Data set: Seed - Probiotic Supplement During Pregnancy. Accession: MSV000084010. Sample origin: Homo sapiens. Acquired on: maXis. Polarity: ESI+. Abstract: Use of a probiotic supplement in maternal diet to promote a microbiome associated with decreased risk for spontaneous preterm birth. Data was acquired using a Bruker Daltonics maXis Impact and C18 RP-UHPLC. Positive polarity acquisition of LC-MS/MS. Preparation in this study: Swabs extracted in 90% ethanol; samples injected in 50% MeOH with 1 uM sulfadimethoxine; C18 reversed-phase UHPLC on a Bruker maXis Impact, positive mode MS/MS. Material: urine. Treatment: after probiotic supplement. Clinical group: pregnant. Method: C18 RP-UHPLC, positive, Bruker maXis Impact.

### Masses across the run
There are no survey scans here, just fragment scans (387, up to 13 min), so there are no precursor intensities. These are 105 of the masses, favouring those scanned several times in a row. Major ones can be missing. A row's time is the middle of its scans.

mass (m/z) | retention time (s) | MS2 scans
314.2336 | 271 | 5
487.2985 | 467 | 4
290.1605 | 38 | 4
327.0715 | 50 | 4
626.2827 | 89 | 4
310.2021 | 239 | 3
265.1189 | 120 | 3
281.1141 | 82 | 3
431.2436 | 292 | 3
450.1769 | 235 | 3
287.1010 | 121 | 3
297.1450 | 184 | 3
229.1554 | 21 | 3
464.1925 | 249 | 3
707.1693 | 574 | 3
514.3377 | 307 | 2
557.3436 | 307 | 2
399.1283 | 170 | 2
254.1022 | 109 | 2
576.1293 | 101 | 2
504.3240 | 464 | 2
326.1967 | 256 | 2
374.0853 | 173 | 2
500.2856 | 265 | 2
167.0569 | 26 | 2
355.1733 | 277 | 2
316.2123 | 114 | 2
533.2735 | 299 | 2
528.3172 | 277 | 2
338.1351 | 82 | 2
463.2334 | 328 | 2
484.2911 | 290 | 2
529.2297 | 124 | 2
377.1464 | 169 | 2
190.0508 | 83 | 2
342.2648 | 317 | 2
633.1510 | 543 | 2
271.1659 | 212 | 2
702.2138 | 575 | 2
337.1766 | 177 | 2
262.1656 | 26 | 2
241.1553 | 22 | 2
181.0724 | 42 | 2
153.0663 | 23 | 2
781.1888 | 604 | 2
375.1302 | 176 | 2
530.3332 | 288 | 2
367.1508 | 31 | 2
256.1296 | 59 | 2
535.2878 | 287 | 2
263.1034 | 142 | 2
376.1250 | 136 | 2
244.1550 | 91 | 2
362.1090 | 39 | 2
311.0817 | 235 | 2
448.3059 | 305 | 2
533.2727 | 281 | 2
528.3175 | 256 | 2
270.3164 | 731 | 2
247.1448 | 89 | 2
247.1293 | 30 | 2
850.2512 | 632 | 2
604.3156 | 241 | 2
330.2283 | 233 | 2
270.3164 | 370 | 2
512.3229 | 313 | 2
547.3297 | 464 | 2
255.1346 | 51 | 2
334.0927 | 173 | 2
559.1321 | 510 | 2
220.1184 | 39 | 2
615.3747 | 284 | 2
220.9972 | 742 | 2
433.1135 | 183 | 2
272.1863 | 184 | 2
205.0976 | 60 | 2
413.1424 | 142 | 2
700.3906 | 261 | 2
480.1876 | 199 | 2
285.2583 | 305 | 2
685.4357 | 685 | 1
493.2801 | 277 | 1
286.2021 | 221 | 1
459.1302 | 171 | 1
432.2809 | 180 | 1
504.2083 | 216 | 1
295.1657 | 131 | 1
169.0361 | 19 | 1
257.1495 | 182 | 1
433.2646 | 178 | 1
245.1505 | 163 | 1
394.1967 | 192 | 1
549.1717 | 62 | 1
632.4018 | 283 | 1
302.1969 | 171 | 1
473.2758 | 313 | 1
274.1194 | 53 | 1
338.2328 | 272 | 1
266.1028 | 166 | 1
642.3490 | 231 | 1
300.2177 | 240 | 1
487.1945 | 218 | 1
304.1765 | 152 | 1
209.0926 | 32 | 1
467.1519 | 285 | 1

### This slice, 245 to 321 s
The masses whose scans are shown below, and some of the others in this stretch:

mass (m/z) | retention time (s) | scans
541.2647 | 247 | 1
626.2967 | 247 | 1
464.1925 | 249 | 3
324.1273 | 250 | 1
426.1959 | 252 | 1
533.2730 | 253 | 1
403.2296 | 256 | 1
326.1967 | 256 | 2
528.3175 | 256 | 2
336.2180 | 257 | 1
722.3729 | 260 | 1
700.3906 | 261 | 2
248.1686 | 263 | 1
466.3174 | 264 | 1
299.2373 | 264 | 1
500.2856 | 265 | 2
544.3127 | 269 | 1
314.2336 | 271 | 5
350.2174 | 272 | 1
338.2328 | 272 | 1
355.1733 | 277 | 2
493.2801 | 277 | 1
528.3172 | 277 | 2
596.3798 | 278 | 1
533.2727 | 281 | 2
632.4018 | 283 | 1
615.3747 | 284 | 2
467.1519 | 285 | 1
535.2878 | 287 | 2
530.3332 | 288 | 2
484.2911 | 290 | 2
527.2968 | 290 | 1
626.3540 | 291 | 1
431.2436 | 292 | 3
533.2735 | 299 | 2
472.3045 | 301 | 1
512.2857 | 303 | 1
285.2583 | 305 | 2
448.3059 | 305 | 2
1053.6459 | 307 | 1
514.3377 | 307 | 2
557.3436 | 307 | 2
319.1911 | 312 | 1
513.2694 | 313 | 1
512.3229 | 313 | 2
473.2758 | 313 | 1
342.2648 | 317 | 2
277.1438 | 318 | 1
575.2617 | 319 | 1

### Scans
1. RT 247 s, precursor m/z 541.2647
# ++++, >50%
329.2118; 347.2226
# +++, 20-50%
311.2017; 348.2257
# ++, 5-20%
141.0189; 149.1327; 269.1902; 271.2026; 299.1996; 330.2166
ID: [M+H]+ of C27H40O11; a weak lead is CC12CCC(OC3OC(C(=O)O)C(O)C(O)C3O)CC1CCC1C2C(=O)CC2(C)C1CCC2(O)C(=O)CO or something close to it. Class: Steroids and steroid derivatives.
Ranked candidates for C27H40O11 [M+H]+:
  CC12CCC(OC3OC(C(=O)O)C(O)C(O)C3O)CC1CCC1C2C(=O)CC2(C)C1CCC2(O)C(=O)CO 33%
  CC12CCC(O)CC1CCC1C2C(=O)CC2(C)C1CCC2(O)C(=O)COC1OC(C(=O)O)C(O)C(O)C1O 23%
  none of these 44%
Peaks:
  347.2226 C21H31O4+
  329.2118 C21H29O3+
  311.2017 C21H27O2+
  269.1902 C19H25O+
  149.1327 C11H17+
  141.0189 C6H5O4+

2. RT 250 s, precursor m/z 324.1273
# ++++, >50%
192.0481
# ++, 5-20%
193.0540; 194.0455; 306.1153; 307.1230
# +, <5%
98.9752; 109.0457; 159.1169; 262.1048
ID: C16H22NO4S+ fits the precursor's mass; [M+H]+ of C16H21NO4S. Structure not assigned.
Peaks:
  194.0455 C9H8NO4+
  192.0481 C10H10NOS+
  159.1169 C12H15+
  98.9752 H3O4S+

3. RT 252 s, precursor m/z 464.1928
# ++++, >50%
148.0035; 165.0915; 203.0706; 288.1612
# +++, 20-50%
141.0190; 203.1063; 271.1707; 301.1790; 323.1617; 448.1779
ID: Ion formula probably C23H30NO9+.
Peaks:
  288.1612 C17H22NO3+
  271.1707 C18H23O2+
  203.1063 C13H15O2+
  203.0706 C12H11O3+
  165.0915 C10H13O2+
  141.0190 C6H5O4+

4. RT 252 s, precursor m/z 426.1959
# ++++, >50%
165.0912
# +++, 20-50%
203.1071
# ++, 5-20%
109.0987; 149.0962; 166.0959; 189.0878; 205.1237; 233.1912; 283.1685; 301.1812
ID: The ion is C21H32NO6S+.
Peaks:
  301.1812 C19H25O3+
  233.1912 C16H25O+
  205.1237 C13H17O2+
  203.1071 C13H15O2+
  165.0912 C10H13O2+
  149.0962 C10H13O+

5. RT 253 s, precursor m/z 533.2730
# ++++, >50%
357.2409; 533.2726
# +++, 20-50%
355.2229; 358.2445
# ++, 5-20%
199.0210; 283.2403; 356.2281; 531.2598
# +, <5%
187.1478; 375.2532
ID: Likely formula C27H42O9 ([M+Na]+, ion C27H42NaO9+). Class: Steroids and steroid derivatives. This scan alone may not settle the call.
Peaks:
  533.2726 precursor
  375.2532 C23H35O4+
  357.2409 C21H34NaO3+
  199.0210 C6H8NaO6+
  187.1478 C14H19+

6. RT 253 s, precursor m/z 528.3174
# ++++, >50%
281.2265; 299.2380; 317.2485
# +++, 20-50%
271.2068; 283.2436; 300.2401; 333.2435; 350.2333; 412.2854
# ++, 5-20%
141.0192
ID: Comes out with scan 5, and the two masses fit one molecule, C27H42O9, as [M+Na]+ there and [M+NH4]+ here. So this ion is probably C27H46NO9+.
Peaks:
  412.2854 C26H38NO3+
  350.2333 C20H32NO4+
  333.2435 C21H33O3+
  317.2485 C21H33O2+
  299.2380 C21H31O+
  283.2436 C21H31+
  281.2265 C21H29+
  271.2068 C19H27O+
  141.0192 C6H5O4+

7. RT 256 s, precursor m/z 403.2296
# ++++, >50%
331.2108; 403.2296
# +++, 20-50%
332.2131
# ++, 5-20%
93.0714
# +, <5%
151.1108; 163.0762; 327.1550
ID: Likely formula C18H36O8 ([M+Na]+, ion C18H36NaO8+).
Peaks:
  403.2296 precursor
  331.2108 C15H32NaO6+ (loss of C3H4O2)

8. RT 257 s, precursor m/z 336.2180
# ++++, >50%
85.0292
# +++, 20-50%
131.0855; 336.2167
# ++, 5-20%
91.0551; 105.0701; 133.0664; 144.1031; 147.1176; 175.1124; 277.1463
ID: Likely formula C19H29NO4 ([M+H]+, ion C19H30NO4+).
Peaks:
  336.2167 precursor
  175.1124 C12H15O+
  147.1176 C11H15+
  144.1031 C7H14NO2+
  131.0855 C10H11+
  105.0701 C8H9+
  91.0551 C7H7+
  85.0292 C4H5O2+

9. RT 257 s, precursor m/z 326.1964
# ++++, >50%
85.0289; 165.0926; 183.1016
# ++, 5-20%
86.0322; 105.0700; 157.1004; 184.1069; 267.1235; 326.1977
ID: Ion formula probably C17H28NO5+.
Peaks:
  326.1977 precursor
  267.1235 C14H19O5+ (loss of C3H9N)
  183.1016 C10H15O3+
  105.0700 C8H9+
  85.0289 C4H5O2+

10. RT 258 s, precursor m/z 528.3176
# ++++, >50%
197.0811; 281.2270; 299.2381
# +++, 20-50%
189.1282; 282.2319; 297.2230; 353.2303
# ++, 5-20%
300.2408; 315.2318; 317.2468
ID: Comes out with scan 5, and the two masses fit one molecule, C27H42O9, as [M+Na]+ there and [M+NH4]+ here. So this ion is probably C27H46NO9+.
Peaks:
  315.2318 C21H31O2+
  299.2381 C21H31O+
  281.2270 C21H29+
  197.0811 C10H13O4+
  189.1282 C13H17O+

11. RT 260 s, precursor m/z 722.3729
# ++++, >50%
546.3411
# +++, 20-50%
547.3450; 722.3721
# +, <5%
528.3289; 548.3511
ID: Likely formula C35H57NO13 ([M+Na]+, ion C35H57NNaO13+). This ion alone may not settle the call.
Peaks:
  722.3721 precursor
  546.3411 C29H49NNaO7+

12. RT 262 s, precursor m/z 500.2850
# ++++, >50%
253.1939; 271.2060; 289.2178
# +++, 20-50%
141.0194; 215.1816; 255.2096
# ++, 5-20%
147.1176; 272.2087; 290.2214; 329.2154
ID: By mass alone: 147.1176 C11H15+.

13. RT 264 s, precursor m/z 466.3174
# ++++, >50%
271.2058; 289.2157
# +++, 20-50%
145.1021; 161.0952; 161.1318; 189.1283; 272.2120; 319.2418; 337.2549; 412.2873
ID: [M+H]+ of C26H43NO6; probably glycocholic acid, CC(CCC(=O)NCC(=O)O)C1CCC2C3C(O)CC4CC(O)CCC4(C)C3CC(O)C12C or a near isomer. Class: Steroids and steroid derivatives.
Peaks:
  319.2418 C24H31+
  271.2058 C19H27O+
  189.1283 C13H17O+
  145.1021 C11H13+

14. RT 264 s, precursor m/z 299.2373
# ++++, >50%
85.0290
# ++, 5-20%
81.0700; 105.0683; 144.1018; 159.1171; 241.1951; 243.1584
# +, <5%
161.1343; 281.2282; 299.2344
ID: The ion is C21H31O+. This scan alone may not settle the call. Some main peaks are unassigned, so the spectrum may be mixed.

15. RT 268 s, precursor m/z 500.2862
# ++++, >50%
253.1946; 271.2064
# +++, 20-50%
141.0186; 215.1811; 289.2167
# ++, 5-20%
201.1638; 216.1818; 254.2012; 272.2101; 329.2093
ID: Likely formula C25H38O9 ([M+NH4]+, ion C25H42NO9+).
Ranked candidates for C25H38O9 [M+NH4]+:
  11-beta-hydroxyandrosterone-3-glucuronide, CC12CC(O)C3C(CCC4CC(OC5OC(C(=O)O)C(O)C(O)C5O)CCC43C)C1CCC2=O 23%
  none of these 77%
Peaks:
  289.2167 C19H29O2+
  271.2064 C19H27O+
  201.1638 C15H21+
  141.0186 C6H5O4+

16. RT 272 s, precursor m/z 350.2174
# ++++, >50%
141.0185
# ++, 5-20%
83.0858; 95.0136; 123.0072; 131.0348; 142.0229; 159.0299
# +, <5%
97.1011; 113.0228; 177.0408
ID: Likely formula C16H28O7 ([M+NH4]+, ion C16H32NO7+). Class: Organooxygen compounds.
Ranked candidates for C16H28O7 [M+NH4]+:
  CC1CCC(C(C)C)C(OC2OC(C(=O)O)C(O)C(O)C2O)C1 27%
  none of these 73%
Peaks:
  159.0299 C6H7O5+
  141.0185 C6H5O4+
  131.0348 C5H7O4+
  113.0228 C5H5O3+
  97.1011 C7H13+
  95.0136 C5H3O2+
  83.0858 C6H11+

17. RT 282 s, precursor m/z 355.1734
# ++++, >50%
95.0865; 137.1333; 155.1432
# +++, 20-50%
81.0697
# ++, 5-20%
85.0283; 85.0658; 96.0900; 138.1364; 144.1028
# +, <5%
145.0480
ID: Appears at about the same time as scan 16, and the two masses fit one molecule, C16H28O7, as [M+NH4]+ there and [M+Na]+ here. That would make the ion C16H28NaO7+.
Ranked candidates for C16H28O7 [M+Na]+:
  CC1CCC(C(C)C)C(OC2OC(C(=O)O)C(O)C(O)C2O)C1 44%
  none of these 56%
Peaks:
  155.1432 C10H19O+
  145.0480 C4H10NaO4+
  137.1333 C10H17+
  95.0865 C7H11+
  85.0658 C5H9O+
  85.0283 C4H5O2+
  81.0697 C6H9+

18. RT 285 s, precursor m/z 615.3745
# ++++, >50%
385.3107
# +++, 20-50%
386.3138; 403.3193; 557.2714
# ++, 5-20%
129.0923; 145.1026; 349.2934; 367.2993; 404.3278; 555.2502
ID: The ion is C32H55O11+. This scan alone may not settle the call.

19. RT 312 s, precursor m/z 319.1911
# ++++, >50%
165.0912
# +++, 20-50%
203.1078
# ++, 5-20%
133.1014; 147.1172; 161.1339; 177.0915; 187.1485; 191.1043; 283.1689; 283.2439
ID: The ion is C19H27O4+.
Peaks:
  203.1078 C13H15O2+
  187.1485 C14H19+
  177.0915 C11H13O2+
  165.0912 C10H13O2+
  161.1339 C12H17+
  147.1172 C11H15+
  133.1014 C10H13+

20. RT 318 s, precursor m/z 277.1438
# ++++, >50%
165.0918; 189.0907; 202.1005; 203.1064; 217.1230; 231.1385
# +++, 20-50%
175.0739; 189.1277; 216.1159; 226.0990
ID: The ion is C16H21O4+.
Ranked candidates for C16H20O4 [M+H]+:
  CC(=CCC1=C(C)C(=O)C(C)=C(C)C1=O)CCC(=O)O 15%
  CC1=C(C)C(=O)C(CCC2(C)CCC(=O)O2)=C(C)C1=O 9%
  C=CCC1=C(C)C(=O)C(C(C)(C)CC(=O)O)=C(C)C1=O 4%
  none of these 72%
Peaks:
  231.1385 C15H19O2+ (loss of CH2O2)
  226.0990 C15H14O2+•
  217.1230 C14H17O2+ (loss of C2H4O2)
  216.1159 C14H16O2+•
  203.1064 C13H15O2+ (loss of C3H6O2)
  189.1277 C13H17O+ (loss of C3H4O3)
  189.0907 C12H13O2+ (loss of C4H8O2)
  165.0918 C10H13O2+

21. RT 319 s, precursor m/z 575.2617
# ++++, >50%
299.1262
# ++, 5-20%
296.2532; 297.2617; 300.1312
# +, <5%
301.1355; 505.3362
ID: Ion formula probably C32H40NaO8+.
Peaks:
  299.1262 C16H20NaO4+

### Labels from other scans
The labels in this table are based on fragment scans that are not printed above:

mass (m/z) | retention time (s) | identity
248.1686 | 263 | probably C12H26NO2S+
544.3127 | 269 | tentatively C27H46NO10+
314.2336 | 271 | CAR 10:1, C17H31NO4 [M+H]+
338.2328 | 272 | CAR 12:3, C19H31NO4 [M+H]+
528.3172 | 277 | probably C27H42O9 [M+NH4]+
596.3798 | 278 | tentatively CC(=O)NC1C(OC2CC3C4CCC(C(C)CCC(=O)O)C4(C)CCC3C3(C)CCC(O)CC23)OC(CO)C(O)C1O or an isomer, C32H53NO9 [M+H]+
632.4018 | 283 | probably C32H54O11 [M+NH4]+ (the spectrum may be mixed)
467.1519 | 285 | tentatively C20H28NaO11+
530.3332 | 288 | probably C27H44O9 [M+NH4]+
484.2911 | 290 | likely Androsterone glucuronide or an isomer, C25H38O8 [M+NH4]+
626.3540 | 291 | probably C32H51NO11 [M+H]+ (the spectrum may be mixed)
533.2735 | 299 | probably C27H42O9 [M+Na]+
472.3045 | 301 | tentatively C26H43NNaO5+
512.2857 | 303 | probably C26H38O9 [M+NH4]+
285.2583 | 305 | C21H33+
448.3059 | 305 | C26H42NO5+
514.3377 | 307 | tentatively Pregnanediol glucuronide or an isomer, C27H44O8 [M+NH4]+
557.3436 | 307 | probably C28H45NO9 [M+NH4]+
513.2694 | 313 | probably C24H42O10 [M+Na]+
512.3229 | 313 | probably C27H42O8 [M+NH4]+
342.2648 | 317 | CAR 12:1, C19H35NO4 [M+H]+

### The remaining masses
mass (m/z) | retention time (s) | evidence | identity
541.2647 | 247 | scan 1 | tentatively CC12CCC(OC3OC(C(=O)O)C(O)C(O)C3O)CC1CCC1C2C(=O)CC2(C)C1CCC2(O)C(=O)CO or an isomer, C27H40O11 [M+H]+
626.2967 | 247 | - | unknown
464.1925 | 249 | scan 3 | tentatively C23H30NO9+
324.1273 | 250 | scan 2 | probably C16H21NO4S [M+H]+
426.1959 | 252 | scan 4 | C21H32NO6S+
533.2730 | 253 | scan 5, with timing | probably [M+Na]+ of the molecule that gives 528.3175 (C27H42O9)
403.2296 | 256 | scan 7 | probably C18H36O8 [M+Na]+
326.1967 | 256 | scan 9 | tentatively C17H28NO5+
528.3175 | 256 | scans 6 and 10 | probably C27H42O9 [M+NH4]+
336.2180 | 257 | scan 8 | probably C19H29NO4 [M+H]+
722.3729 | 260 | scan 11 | probably C35H57NO13 [M+Na]+
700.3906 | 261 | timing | probably [M+H]+ of the molecule that gives 722.3729 (C35H57NO13)
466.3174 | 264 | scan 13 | likely glycocholic acid or an isomer, C26H43NO6 [M+H]+
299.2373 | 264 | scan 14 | probably C21H31O+ (the spectrum may be mixed)
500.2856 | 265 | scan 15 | probably C25H38O9 [M+NH4]+
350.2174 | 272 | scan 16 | probably C16H28O7 [M+NH4]+
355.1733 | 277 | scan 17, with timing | probably [M+Na]+ of the molecule that gives 350.2174 (C16H28O7)
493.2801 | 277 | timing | probably [M+H-H2O]+ of the molecule that gives 528.3172 (C27H42O9)
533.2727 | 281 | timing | probably [M+Na]+ of the molecule that gives 528.3172 (C27H42O9)
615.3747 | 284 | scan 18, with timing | probably [M+H]+ of the molecule that gives 632.4018 (C32H54O11)
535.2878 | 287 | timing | probably [M+Na]+ of the molecule that gives 530.3332 (C27H44O9)
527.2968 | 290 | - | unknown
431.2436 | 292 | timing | probably [M+H-2H2O]+ of the molecule that gives 484.2911 (likely Androsterone glucuronide or an isomer)
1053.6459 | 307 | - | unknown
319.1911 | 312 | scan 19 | C19H27O4+
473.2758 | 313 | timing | probably [M+H-H2O]+ of the molecule that gives 513.2694 (C24H42O10)
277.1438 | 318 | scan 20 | C16H21O4+
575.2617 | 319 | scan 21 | tentatively C32H40NaO8+

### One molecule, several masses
- At 256 s, 2 masses probably come from one molecule, C27H42O9: 528.3175 [M+NH4]+ and 533.2730 [M+Na]+.
- At 260 s, 2 masses probably come from one molecule, C35H57NO13: 722.3729 [M+Na]+ and 700.3906 [M+H]+.
- At 272 s, 2 masses probably come from one molecule, C16H28O7: 350.2174 [M+NH4]+ and 355.1733 [M+Na]+.
- At 277 s, 3 masses probably come from one molecule, C27H42O9: 528.3172 [M+NH4]+, 533.2727 [M+Na]+ and 493.2801 [M+H-H2O]+.
- At 283 s, 2 masses probably come from one molecule, C32H54O11: 632.4018 [M+NH4]+ and 615.3747 [M+H]+.
- At 288 s, 2 masses probably come from one molecule, C27H44O9: 530.3332 [M+NH4]+ and 535.2878 [M+Na]+.
- At 290 s, 2 masses probably come from one molecule, likely Androsterone glucuronide or an isomer (C25H38O8): 484.2911 [M+NH4]+ and 431.2436 [M+H-2H2O]+.
- At 313 s, 2 masses probably come from one molecule, C24H42O10: 513.2694 [M+Na]+ and 473.2758 [M+H-H2O]+.